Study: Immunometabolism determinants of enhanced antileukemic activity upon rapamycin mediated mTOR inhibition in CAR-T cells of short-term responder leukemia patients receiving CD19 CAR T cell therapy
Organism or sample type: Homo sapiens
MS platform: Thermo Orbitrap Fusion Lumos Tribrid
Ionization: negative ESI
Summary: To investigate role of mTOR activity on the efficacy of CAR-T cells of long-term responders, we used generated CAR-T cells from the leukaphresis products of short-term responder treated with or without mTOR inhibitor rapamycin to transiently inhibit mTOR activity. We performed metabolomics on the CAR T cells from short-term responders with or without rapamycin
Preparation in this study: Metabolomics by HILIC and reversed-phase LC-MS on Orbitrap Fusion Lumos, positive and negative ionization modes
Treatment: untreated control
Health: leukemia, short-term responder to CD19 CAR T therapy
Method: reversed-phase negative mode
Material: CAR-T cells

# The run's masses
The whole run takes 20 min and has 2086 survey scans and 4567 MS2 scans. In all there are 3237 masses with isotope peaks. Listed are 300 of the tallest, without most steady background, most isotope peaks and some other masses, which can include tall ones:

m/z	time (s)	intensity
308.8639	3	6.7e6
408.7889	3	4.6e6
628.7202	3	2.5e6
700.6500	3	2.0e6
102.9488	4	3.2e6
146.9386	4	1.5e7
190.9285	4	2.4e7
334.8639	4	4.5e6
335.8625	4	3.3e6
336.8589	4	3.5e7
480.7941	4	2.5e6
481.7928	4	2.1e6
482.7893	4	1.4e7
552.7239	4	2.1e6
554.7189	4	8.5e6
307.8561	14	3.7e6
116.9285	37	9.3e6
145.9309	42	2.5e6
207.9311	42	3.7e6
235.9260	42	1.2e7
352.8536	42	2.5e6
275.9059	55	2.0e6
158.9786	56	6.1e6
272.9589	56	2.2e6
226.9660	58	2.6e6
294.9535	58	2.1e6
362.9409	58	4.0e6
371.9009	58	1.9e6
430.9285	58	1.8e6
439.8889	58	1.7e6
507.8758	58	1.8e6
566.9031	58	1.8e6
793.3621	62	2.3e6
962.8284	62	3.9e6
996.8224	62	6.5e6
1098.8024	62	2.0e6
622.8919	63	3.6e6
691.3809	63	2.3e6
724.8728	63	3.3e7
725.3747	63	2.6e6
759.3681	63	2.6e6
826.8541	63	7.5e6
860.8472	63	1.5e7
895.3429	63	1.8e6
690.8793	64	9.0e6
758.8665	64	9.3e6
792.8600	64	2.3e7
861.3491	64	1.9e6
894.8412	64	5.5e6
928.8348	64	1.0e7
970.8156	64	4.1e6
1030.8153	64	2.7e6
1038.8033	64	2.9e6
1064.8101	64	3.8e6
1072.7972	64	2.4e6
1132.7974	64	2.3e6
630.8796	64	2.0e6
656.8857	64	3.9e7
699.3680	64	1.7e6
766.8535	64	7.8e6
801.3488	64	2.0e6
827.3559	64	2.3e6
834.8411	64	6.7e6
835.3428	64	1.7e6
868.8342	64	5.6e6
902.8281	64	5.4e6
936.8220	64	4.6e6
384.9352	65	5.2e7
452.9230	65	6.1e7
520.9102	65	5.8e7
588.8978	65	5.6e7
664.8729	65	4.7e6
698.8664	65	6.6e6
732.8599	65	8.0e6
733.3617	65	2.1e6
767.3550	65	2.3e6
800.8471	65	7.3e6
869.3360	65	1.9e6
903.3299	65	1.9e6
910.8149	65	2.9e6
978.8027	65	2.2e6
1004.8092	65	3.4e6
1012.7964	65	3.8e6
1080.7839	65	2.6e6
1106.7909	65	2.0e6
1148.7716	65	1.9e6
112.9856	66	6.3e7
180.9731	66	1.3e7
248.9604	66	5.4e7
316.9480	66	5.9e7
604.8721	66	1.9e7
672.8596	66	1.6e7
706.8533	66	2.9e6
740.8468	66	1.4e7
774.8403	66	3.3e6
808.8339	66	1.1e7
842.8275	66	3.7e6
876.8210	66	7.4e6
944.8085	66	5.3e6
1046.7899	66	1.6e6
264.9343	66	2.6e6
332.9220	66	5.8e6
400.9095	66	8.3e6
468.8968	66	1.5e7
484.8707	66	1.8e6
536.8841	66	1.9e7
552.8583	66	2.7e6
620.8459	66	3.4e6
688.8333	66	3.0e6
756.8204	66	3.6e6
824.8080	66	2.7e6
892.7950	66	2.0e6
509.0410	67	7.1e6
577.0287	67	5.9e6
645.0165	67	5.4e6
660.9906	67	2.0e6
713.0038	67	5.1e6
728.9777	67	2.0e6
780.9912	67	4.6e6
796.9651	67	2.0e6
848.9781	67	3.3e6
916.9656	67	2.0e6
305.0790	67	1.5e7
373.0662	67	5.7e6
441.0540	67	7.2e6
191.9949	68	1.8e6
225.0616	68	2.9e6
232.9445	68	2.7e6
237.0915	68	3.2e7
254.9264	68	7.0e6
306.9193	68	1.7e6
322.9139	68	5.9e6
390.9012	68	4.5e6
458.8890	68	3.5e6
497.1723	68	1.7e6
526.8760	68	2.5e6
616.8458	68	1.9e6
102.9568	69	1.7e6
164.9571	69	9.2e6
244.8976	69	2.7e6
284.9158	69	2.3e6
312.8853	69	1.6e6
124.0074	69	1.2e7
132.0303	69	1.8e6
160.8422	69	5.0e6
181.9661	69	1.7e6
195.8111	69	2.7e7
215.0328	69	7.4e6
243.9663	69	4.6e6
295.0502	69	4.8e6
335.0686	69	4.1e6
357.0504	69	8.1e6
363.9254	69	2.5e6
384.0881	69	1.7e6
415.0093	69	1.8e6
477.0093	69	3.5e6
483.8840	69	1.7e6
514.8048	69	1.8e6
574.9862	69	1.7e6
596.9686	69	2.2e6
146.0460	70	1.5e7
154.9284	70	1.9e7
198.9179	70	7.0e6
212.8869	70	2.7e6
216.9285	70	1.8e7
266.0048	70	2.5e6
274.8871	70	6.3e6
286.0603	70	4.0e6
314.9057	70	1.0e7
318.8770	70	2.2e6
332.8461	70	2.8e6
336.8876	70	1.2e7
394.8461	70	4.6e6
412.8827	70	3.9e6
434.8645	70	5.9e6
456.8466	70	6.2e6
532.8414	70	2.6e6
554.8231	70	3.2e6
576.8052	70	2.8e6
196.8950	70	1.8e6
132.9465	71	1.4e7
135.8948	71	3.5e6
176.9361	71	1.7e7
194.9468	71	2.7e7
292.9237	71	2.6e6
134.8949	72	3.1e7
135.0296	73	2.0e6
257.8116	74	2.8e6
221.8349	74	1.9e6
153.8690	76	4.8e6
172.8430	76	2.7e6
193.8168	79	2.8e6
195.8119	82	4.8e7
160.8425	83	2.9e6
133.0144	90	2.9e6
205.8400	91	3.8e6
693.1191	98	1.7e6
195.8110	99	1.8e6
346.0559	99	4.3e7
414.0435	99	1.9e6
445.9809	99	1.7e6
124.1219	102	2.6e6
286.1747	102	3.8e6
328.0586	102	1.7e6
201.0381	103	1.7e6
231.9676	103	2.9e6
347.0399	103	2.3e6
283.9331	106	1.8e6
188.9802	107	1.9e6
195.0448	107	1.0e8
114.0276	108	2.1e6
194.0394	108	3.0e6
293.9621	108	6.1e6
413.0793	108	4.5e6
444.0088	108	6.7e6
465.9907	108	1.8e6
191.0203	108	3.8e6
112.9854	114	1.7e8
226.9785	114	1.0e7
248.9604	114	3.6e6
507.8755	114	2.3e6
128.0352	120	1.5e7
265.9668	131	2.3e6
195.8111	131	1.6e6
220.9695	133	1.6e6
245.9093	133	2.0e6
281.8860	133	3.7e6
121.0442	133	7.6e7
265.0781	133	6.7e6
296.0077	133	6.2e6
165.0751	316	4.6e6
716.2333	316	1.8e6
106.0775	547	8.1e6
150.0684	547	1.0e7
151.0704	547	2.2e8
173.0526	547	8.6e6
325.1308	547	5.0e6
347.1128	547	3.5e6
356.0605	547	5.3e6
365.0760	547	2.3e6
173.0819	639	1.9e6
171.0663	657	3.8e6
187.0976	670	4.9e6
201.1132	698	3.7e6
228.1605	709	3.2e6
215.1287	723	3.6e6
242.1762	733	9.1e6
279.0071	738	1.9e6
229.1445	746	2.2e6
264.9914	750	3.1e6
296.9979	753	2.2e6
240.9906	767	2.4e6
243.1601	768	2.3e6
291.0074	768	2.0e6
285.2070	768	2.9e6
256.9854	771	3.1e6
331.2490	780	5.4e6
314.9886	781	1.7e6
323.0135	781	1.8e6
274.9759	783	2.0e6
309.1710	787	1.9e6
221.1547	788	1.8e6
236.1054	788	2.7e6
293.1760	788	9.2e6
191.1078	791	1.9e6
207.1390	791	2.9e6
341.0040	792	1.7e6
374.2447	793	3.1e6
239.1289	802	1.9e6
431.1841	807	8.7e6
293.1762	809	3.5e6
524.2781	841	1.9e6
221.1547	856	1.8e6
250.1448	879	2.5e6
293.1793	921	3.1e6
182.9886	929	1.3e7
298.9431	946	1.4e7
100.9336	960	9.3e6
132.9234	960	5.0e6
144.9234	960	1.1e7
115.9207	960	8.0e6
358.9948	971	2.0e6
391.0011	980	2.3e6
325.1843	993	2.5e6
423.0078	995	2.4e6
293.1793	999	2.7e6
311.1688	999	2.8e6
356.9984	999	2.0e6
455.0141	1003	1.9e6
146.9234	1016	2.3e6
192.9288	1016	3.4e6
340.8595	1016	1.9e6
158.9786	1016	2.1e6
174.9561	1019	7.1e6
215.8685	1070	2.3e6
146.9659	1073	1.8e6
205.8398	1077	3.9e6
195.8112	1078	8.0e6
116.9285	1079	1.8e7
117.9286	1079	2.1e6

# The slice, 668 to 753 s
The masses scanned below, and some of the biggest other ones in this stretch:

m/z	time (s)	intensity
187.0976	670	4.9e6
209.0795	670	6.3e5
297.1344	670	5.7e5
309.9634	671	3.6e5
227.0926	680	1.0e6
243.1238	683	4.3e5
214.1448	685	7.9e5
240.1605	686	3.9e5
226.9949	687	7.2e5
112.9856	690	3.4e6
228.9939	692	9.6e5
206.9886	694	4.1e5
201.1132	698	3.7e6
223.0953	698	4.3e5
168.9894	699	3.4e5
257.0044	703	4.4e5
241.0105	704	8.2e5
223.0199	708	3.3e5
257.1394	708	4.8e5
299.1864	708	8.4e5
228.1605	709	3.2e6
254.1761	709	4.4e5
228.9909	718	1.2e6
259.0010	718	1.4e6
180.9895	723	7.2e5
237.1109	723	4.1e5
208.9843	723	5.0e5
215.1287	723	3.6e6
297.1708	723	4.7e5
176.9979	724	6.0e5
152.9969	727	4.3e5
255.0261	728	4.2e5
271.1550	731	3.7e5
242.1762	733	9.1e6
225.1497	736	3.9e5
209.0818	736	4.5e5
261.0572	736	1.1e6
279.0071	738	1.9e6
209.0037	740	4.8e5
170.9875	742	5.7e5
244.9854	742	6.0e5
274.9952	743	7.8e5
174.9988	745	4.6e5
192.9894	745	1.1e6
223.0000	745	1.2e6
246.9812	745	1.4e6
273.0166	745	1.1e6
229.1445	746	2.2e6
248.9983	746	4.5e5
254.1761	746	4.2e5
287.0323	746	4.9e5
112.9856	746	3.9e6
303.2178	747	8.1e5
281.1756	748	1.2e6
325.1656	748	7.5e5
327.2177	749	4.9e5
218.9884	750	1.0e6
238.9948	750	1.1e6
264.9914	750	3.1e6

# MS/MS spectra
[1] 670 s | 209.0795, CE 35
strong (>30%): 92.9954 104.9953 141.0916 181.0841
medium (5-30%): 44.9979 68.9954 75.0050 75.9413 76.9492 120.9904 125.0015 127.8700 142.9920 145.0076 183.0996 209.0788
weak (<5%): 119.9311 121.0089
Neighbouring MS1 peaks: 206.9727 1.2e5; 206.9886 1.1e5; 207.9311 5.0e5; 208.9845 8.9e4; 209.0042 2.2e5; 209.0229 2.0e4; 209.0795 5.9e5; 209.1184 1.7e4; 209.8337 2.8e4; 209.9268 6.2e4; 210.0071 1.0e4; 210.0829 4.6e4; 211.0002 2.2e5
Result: Ion formula C9H14NaO4-; adduct and structure open. This ion alone may not settle the call.
Peak assignments:
- 44.9979: CHO2- loss of C8H13NaO2
- 68.9954: CH2NaO2- loss of C8H12O2
- 92.9954: C3H2NaO2- loss of C6H12O2
- 104.9953: C4H2NaO2- loss of C5H12O2
- 120.9904: C4H2NaO3- loss of C5H12O
- 141.0916: C8H13O2- loss of CHNaO2
- 181.0841: C8H14NaO3- loss of CO
- 209.0788: C9H14NaO4- (precursor)

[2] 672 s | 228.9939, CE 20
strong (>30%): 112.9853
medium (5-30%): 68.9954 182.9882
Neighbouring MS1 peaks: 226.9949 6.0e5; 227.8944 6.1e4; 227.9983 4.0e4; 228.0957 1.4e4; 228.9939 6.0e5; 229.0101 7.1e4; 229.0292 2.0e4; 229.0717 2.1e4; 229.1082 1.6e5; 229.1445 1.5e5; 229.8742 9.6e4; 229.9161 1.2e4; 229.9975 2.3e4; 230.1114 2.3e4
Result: Ion formula C4H3F6O4-; adduct and structure open. Class: Organooxygen compounds.
Peak assignments:
- 68.9954: CF3- loss of C3H3F3O4
- 112.9853: C2F3O2- loss of C2H3F3O2
- 182.9882: C3HF6O2- loss of CH2O2

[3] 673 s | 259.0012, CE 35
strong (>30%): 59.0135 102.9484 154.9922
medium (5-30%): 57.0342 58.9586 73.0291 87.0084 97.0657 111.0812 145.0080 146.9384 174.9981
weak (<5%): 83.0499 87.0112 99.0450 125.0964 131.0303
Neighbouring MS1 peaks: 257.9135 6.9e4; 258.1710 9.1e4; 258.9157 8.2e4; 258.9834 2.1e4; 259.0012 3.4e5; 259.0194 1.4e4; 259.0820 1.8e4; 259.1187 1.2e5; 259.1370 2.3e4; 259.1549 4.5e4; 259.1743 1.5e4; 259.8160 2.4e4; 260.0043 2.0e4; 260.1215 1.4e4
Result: No annotation. The spectrum may be mixed.

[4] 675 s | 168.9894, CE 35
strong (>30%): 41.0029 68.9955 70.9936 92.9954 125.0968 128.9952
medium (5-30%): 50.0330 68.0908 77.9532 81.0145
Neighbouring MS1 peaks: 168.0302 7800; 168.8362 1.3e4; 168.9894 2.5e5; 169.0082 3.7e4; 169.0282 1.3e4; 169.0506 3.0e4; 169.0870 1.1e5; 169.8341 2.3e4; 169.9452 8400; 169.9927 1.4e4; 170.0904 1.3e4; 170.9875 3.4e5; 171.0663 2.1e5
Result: Ion formula probably C3F7-. Some main peaks are unassigned, so the spectrum may be mixed.

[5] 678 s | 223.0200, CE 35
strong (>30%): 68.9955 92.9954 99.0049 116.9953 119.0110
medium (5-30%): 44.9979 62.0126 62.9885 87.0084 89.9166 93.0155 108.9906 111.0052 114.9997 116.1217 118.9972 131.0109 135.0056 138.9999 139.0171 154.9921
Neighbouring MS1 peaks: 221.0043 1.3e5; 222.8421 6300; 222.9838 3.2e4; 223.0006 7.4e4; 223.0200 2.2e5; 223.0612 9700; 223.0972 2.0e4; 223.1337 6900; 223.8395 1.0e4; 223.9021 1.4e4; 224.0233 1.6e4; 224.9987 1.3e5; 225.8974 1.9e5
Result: Ion formula C6H5F6O2-; adduct and structure open.
Peak assignments:
- 44.9979: CHO2- loss of C5H4F6
- 62.9885: CFO2- loss of C5H5F5
- 68.9955: CF3- loss of C5H5F3O2
- 92.9954: C3F3- loss of C3H5F3O2
- 93.0155: C3H3F2O- loss of C3H2F4O
- 99.0049: C5HF2-
- 108.9906: C3F3O- loss of C3H5F3O
- 116.9953: C5F3-
- 119.0110: C5H2F3-
- 131.0109: C6H2F3-
- 135.0056: C5H2F3O-
- 138.9999: C4H2F3O2- loss of C2H3F3
- 139.0171: C5H3F4- loss of CH2F2O2
- 154.9921: C5F5-

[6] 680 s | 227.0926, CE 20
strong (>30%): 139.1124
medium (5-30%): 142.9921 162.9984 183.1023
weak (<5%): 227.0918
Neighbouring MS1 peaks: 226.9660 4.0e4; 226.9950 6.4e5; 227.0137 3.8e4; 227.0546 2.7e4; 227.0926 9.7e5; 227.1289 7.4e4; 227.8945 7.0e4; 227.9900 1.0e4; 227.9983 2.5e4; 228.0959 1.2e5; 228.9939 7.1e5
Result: Likely formula C11H16O5 ([M-H]-, ion C11H15O5-).
Candidates for C11H16O5 [M-H]-, with the chance of each:
- CC1=CC(=O)OC1(O)CCC(C)CC(=O)O (0.07)
- not listed (0.93)
Peak assignments:
- 139.1124: C9H15O- loss of C2O4
- 183.1023: C10H15O3- loss of CO2
- 227.0918: C11H15O5- (precursor)

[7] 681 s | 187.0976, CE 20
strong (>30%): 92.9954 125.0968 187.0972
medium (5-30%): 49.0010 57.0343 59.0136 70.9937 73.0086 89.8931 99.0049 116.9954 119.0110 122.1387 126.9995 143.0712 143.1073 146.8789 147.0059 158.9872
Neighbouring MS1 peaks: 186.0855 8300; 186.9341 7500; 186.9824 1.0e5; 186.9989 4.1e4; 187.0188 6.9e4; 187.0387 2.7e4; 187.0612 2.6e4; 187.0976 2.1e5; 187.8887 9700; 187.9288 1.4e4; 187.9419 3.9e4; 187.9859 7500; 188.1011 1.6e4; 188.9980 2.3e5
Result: Ion formula C9H15O4-; adduct and structure open.
Peak assignments:
- 57.0343: C3H5O- loss of C6H10O3
- 59.0136: C2H3O2- loss of C7H12O2
- 125.0968: C8H13O- loss of CH2O3
- 143.0712: C7H11O3- loss of C2H4O
- 143.1073: C8H15O2- loss of CO2
- 187.0972: C9H15O4- (precursor)

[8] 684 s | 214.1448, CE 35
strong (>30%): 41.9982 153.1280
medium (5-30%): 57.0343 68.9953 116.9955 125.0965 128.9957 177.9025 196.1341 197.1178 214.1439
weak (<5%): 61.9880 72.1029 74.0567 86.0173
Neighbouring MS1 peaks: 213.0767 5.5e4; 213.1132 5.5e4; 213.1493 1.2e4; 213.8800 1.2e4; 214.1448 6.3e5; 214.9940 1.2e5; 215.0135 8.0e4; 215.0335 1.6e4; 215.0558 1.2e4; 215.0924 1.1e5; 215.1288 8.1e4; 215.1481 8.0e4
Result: Likely formula C11H21NO3 ([M-H]-, ion C11H20NO3-). Class: Fatty Acyls.
Candidates for C11H21NO3 [M-H]-, with the chance of each:
- 11-amino-11-oxoundecanoic acid, NC(=O)CCCCCCCCCC(=O)O (in silico) (0.15)
- N-hydroxy-10-oxoundecanamide, CC(=O)CCCCCCCCC(=O)NO (0.04)
- not listed (0.81)
Peak assignments:
- 41.9982: CNO- loss of C10H20O2
- 57.0343: C3H5O- loss of C8H15NO2
- 125.0965: C8H13O- loss of C3H7NO2
- 153.1280: C10H17O- loss of CH3NO2
- 196.1341: C11H18NO2- loss of H2O
- 197.1178: C11H17O3- loss of NH3
- 214.1439: C11H20NO3- (precursor)

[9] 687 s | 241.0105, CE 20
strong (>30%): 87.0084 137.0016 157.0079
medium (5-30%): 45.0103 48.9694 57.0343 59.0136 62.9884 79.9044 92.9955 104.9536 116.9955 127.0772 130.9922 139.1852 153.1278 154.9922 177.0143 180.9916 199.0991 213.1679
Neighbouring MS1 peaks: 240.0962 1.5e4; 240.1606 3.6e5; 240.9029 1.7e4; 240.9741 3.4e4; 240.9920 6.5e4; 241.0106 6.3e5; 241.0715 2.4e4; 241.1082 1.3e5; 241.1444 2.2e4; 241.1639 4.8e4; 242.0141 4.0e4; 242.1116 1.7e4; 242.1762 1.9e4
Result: Ion formula C6H4F7O2-; adduct and structure open.
Peak assignments:
- 59.0136: C2H3O2- loss of C4HF7
- 62.9884: CFO2- loss of C5H4F6
- 92.9955: C3F3- loss of C3H4F4O2
- 116.9955: C5F3-
- 137.0016: C5HF4-
- 154.9922: C5F5-
- 157.0079: C5H2F5- loss of CH2F2O2
- 177.0143: C5H3F6- loss of CHFO2

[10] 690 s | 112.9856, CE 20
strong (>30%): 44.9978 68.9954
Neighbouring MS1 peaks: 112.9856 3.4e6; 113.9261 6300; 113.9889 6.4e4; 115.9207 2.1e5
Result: Ion formula C2F3O2-; adduct and structure open. Class: Carboxylic acids and derivatives. May be an in-source fragment.
Peak assignments:
- 68.9954: CF3- loss of CO2

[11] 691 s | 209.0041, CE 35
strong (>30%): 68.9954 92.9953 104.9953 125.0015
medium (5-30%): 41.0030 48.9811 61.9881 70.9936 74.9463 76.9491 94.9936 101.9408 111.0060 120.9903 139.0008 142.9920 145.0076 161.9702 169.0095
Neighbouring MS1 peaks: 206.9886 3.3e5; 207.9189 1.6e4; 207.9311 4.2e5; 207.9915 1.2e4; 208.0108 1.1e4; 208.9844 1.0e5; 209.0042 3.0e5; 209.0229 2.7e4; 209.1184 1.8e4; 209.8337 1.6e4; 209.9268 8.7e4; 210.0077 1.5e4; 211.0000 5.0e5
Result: Ion formula probably C5H3F6O2-.
Peak assignments:
- 41.0030: C2HO- loss of C3H2F6O
- 68.9954: CF3- loss of C4H3F3O2
- 70.9936: C3FO-
- 92.9953: C3F3- loss of C2H3F3O2
- 104.9953: C4F3-
- 111.0060: C3H2F3O- loss of C2HF3O
- 120.9903: C4F3O-
- 125.0015: C4HF4- loss of CH2F2O2
- 139.0008: C4H2F3O2- loss of CHF3
- 142.9920: C4F5- loss of CH3FO2
- 145.0076: C4H2F5- loss of CHFO2

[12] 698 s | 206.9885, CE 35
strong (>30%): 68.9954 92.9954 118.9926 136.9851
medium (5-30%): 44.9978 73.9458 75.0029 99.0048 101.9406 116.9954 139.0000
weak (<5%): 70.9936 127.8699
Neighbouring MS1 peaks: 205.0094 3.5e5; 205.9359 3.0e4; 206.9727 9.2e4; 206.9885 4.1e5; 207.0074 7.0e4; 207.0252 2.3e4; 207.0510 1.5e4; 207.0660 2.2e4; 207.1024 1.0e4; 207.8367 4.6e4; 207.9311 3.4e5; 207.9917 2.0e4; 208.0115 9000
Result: Ion formula C5HF6O2-; adduct and structure open.
Peak assignments:
- 44.9978: CHO2- loss of C4F6
- 68.9954: CF3- loss of C4HF3O2
- 70.9936: C3FO- loss of C2HF5O
- 92.9954: C3F3- loss of C2HF3O2
- 99.0048: C5HF2-
- 116.9954: C5F3-
- 118.9926: C2F5- loss of C3HFO2
- 136.9851: C4F3O2- loss of CHF3

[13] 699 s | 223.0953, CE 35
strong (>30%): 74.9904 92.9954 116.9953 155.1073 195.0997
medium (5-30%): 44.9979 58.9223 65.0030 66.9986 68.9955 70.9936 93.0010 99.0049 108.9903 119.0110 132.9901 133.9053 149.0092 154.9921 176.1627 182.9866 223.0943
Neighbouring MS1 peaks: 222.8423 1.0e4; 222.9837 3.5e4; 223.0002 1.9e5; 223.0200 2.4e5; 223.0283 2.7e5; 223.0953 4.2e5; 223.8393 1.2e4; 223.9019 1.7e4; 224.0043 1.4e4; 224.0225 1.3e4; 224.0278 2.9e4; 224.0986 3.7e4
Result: Likely formula C10H18O4 ([M+Na-2H]-, ion C10H16NaO4-). Class: Fatty Acyls. This ion alone may not settle the call.
Peak assignments:
- 44.9979: CHO2- loss of C9H15NaO2
- 65.0030: C4HO-
- 68.9955: CH2NaO2- loss of C9H14O2
- 92.9954: C3H2NaO2- loss of C7H14O2
- 108.9903: C3H2NaO3- loss of C7H14O
- 119.0110: C5H4NaO2- loss of C5H12O2
- 155.1073: C9H15O2- loss of CHNaO2
- 195.0997: C9H16NaO3- loss of CO
- 223.0943: C10H16NaO4- (precursor)

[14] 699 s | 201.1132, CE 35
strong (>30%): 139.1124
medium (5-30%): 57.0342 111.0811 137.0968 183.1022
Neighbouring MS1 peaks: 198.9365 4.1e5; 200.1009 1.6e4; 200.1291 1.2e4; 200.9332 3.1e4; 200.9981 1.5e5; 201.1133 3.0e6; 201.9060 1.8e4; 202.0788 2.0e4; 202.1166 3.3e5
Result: Elutes with scan 13, and the two masses fit one molecule, C10H18O4, as [M+Na-2H]- there and [M-H]- here. So this ion is probably C10H17O4-.
Peak assignments:
- 57.0342: C3H5O- loss of C7H12O3
- 111.0811: C7H11O- loss of C3H6O3
- 137.0968: C9H13O- loss of CH2O2 + H2O
- 139.1124: C9H15O- loss of CH2O3
- 183.1022: C10H15O3- loss of H2O

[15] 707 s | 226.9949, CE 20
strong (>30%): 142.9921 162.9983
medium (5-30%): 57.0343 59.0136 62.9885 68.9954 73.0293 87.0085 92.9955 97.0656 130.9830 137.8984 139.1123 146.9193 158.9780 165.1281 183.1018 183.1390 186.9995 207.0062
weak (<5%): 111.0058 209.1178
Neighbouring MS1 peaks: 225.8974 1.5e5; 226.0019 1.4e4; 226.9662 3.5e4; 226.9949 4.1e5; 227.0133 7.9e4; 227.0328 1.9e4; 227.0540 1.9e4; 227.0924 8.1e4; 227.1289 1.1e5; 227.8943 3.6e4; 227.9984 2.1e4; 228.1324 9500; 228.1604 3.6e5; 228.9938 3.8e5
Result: Ion formula C5H2F7O2-; adduct and structure open.
Peak assignments:
- 62.9885: CFO2- loss of C4H2F6
- 68.9954: CF3- loss of C4H2F4O2
- 92.9955: C3F3- loss of C2H2F4O2
- 111.0058: C3H2F3O- loss of C2F4O
- 142.9921: C4F5- loss of CH2F2O2
- 162.9983: C4HF6- loss of CHFO2

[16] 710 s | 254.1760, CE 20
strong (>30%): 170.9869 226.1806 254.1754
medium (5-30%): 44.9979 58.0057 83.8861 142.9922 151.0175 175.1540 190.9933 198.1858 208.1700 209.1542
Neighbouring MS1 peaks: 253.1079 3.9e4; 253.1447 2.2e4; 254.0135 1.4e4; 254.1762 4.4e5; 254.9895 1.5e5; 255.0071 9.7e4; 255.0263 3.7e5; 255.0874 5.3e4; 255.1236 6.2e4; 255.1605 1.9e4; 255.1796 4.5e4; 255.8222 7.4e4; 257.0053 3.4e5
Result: Ion formula C14H24NO3-; adduct and structure open.
Peak assignments:
- 44.9979: CHO2-
- 198.1858: C12H24NO- loss of C2O2
- 208.1700: C13H22NO- loss of CH2O2
- 209.1542: C13H21O2- loss of CH3NO
- 226.1806: C13H24NO2- loss of CO
- 254.1754: C14H24NO3- (precursor)

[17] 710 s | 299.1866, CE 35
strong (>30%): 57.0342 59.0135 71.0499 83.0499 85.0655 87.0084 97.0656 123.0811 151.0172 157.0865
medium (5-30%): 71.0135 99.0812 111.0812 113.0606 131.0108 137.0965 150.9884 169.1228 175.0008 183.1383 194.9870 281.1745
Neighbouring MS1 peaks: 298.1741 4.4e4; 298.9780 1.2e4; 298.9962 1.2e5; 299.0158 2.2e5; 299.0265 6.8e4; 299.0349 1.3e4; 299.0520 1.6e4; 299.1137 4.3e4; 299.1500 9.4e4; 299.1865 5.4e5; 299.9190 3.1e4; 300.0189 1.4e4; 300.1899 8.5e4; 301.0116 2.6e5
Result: Likely formula C16H28O5 ([M-H]-, ion C16H27O5-). The spectrum may be mixed.
Peak assignments:
- 57.0342: C3H5O-
- 59.0135: C2H3O2-
- 71.0135: C3H3O2-
- 71.0499: C4H7O-
- 83.0499: C5H7O-
- 85.0655: C5H9O-
- 87.0084: C3H3O3-
- 97.0656: C6H9O-
- 99.0812: C6H11O-
- 111.0812: C7H11O- loss of C9H16O4
- 113.0606: C6H9O2- loss of C10H18O3
- 123.0811: C8H11O- loss of C8H16O4
- 137.0965: C9H13O- loss of C7H14O4
- 157.0865: C8H13O3- loss of C8H14O2
- 169.1228: C10H17O2- loss of C6H10O3
- 183.1383: C11H19O2- loss of C5H8O3
- 281.1745: C16H25O4- loss of H2O

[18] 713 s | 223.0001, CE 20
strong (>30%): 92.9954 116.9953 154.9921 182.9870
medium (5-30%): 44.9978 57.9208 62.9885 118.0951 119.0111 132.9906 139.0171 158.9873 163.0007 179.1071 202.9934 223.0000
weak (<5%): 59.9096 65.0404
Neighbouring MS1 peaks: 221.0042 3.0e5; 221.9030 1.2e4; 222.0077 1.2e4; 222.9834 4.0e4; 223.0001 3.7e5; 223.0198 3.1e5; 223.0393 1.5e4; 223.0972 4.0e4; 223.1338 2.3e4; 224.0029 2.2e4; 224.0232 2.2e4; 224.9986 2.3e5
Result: Ion formula probably C6H2F7O-. The spectrum may be mixed.
Peak assignments:
- 92.9954: C3F3- loss of C3H2F4O
- 116.9953: C5F3-
- 119.0111: C5H2F3- loss of CF4O
- 154.9921: C5F5- loss of CH2F2O
- 158.9873: C4F5O- loss of C2H2F2
- 202.9934: C6HF6O- loss of HF
- 223.0000: C6H2F7O- (precursor)

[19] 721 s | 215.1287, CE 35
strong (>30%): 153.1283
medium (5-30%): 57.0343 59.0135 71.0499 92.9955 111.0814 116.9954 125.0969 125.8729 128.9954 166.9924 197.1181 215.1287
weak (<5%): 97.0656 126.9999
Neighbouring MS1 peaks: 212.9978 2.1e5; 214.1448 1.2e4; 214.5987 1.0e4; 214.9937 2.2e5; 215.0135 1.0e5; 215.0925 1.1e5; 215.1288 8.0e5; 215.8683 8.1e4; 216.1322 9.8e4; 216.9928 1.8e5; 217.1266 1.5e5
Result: Tentative: Undecanedioic acid (C11H20O4, [M-H]-), O=C(O)CCCCCCCCCC(=O)O, or a close isomer. Lipid shorthand: FA 11:1;O2. Class: Lipids and lipid-like molecules / Fatty Acyls.
Peak assignments:
- 57.0343: C3H5O- loss of C8H14O3
- 71.0499: C4H7O- loss of C7H12O3
- 97.0656: C6H9O- loss of C5H10O3
- 125.0969: C8H13O- loss of C3H6O3
- 153.1283: C10H17O- loss of CH2O3
- 197.1181: C11H17O3- loss of H2O
- 215.1287: C11H19O4- (precursor)

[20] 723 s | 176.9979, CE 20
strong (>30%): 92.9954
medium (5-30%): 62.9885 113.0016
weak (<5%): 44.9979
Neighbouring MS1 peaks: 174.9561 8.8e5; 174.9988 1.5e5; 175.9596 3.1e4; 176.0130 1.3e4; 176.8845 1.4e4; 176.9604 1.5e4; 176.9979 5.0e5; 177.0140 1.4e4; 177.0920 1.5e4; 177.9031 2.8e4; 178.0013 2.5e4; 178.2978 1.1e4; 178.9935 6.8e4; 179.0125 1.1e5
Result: Ion formula C4H2F5O2-; adduct and structure open.
Peak assignments:
- 44.9979: CHO2- loss of C3HF5
- 62.9885: CFO2- loss of C3H2F4
- 92.9954: C3F3- loss of CH2F2O2
- 113.0016: C3HF4- loss of CHFO2

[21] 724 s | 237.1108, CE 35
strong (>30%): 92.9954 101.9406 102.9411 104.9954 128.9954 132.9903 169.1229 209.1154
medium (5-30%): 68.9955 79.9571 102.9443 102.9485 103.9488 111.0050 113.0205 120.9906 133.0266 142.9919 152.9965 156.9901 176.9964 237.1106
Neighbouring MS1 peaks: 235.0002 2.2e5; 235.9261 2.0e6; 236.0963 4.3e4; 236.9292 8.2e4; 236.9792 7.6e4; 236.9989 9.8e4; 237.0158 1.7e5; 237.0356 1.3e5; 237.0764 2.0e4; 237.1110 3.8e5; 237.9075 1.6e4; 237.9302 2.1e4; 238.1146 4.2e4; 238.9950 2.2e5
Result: Comes out with scan 19, and together they fit one molecule, C11H20O4, as [M-H]- there and [M+Na-2H]- here. That would make the ion C11H18NaO4-.

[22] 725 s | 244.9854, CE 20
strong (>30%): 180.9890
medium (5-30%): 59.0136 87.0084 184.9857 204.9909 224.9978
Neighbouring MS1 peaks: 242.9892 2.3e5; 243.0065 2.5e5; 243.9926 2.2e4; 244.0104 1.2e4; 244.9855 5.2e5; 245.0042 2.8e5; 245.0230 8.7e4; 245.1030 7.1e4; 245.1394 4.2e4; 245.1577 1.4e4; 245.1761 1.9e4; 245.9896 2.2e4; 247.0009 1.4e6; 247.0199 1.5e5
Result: Ion formula C5H3F5NaO4-; adduct and structure open. This ion alone may not settle the call.
Peak assignments:
- 59.0136: C2H3O2- loss of C3F5NaO2
- 87.0084: C3H3O3- loss of C2F5NaO
- 180.9890: C4H2F4NaO2- loss of CHFO2
- 184.9857: C5HF4O3-

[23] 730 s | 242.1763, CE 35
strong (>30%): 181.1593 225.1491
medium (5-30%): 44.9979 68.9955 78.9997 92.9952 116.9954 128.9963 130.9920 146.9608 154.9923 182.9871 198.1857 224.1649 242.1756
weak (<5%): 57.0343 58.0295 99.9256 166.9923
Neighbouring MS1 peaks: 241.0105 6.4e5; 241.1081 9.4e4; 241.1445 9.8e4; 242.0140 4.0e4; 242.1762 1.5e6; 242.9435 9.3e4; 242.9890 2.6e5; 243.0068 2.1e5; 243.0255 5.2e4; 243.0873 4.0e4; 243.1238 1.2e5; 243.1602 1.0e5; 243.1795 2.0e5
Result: Likely formula C13H25NO3 ([M-H]-, ion C13H24NO3-). Class: Fatty Acyls.
Candidates for C13H25NO3 [M-H]-, with the chance of each:
- 13-amino-13-oxotridecanoic acid, NC(=O)CCCCCCCCCCCC(=O)O (in silico) (0.16)
- not listed (0.84)
Peak assignments:
- 44.9979: CHO2- loss of C12H23NO
- 57.0343: C3H5O- loss of C10H19NO2
- 58.0295: C2H4NO- loss of C11H20O2
- 181.1593: C12H21O- loss of CH3NO2
- 198.1857: C12H24NO- loss of CO2
- 224.1649: C13H22NO2- loss of H2O
- 225.1491: C13H21O3- loss of NH3
- 242.1756: C13H24NO3- (precursor)

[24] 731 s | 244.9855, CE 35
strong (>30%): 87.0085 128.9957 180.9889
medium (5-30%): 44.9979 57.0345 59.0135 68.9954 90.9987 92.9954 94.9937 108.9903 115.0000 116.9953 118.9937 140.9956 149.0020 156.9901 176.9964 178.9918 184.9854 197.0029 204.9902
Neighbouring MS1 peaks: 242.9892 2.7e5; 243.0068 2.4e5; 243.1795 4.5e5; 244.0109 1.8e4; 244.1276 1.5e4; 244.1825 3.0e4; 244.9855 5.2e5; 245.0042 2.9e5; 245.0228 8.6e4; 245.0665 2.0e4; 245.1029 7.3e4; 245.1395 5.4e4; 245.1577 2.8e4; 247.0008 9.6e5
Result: Ion formula C5H3F5NaO4-; adduct and structure open. This ion alone may not settle the call.
Peak assignments:
- 44.9979: CHO2- loss of C4H2F5NaO2
- 59.0135: C2H3O2- loss of C3F5NaO2
- 87.0085: C3H3O3- loss of C2F5NaO
- 118.9937: C4HF2O2-
- 128.9957: C3H3FNaO3- loss of C2F4O
- 140.9956: C4HF4O- loss of CH2FNaO3
- 149.0020: C3H2F5O- loss of C2HNaO3
- 180.9889: C4H2F4NaO2- loss of CHFO2
- 184.9854: C5HF4O3-

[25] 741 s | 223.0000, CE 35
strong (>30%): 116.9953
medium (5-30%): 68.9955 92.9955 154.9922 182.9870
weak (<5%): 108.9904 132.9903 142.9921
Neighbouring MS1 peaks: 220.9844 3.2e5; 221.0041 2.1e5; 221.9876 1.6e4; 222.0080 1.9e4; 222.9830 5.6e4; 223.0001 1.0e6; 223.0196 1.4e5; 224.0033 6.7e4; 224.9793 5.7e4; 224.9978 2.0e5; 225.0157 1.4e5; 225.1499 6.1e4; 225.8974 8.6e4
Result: Likely formula C6H3F7O ([M-H]-, ion C6H2F7O-).
Peak assignments:
- 68.9955: CF3- loss of C5H2F4O
- 92.9955: C3F3- loss of C3H2F4O
- 108.9904: C3F3O- loss of C3H2F4
- 116.9953: C5F3-
- 142.9921: C4F5- loss of C2H2F2O
- 154.9922: C5F5- loss of CH2F2O

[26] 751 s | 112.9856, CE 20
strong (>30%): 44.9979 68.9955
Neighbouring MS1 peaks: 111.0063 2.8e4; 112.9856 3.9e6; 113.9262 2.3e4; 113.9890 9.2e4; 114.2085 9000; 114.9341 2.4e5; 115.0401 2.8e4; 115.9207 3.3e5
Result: Ion formula C2F3O2-; adduct and structure open. Class: Carboxylic acids and derivatives. May be an in-source fragment.
Peak assignments:
- 68.9955: CF3- loss of CO2

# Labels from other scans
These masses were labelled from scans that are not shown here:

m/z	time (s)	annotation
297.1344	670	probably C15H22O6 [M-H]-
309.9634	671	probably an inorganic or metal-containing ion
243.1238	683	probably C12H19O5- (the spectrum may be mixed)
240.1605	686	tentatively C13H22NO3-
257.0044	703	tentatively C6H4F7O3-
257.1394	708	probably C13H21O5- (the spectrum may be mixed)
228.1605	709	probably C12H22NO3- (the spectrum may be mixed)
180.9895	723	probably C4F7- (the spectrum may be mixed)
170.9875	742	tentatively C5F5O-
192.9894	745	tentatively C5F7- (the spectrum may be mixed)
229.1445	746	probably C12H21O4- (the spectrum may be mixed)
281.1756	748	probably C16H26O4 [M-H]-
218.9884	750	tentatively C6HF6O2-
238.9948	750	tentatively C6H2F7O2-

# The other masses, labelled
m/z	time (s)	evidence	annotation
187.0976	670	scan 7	C9H15O4-
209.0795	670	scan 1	probably C9H14NaO4-
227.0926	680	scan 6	probably C11H16O5 [M-H]-
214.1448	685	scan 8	probably C11H21NO3 [M-H]-
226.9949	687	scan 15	C5H2F7O2-
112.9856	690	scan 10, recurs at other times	C2F3O2- (perhaps background, or a peak's tail)
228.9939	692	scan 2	C4H3F6O4-
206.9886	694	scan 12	C5HF6O2-
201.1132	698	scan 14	probably C10H18O4 [M-H]-
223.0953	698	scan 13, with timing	probably [M+Na-2H]- of the molecule that gives 201.1132 (C10H18O4)
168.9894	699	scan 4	tentatively C3F7- (the spectrum may be mixed)
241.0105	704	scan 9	C6H4F7O2-
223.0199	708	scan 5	C6H5F6O2-
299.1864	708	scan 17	probably C16H28O5 [M-H]- (the spectrum may be mixed)
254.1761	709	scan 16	C14H24NO3-
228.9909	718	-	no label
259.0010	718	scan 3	no label
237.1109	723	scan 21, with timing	probably [M+Na-2H]- of the molecule that gives 215.1287 (tentatively Undecanedioic acid or an isomer)
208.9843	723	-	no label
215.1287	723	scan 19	tentatively Undecanedioic acid or an isomer, C11H20O4 [M-H]-
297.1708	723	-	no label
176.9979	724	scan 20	C4H2F5O2-
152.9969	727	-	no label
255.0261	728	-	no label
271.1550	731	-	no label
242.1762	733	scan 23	probably C13H25NO3 [M-H]-
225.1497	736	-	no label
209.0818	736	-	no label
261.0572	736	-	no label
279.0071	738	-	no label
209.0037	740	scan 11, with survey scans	probably an isotope peak of 207.0052, and not the ion that its scan alone suggests
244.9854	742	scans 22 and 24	probably C5H3F5NaO4-
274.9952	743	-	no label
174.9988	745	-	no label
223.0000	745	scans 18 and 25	probably C6H3F7O [M-H]-
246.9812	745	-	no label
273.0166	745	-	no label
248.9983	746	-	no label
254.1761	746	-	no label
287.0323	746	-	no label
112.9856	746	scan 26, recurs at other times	C2F3O2- (perhaps background, or a peak's tail)
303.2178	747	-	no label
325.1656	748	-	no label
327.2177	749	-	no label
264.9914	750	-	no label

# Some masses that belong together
- At 698 s, 2 masses probably come from one molecule, C10H18O4: 201.1132 [M-H]- and 223.0953 [M+Na-2H]-.
- At 723 s, 2 masses probably come from one molecule, tentatively Undecanedioic acid or an isomer (C11H20O4): 215.1287 [M-H]- and 237.1109 [M+Na-2H]-.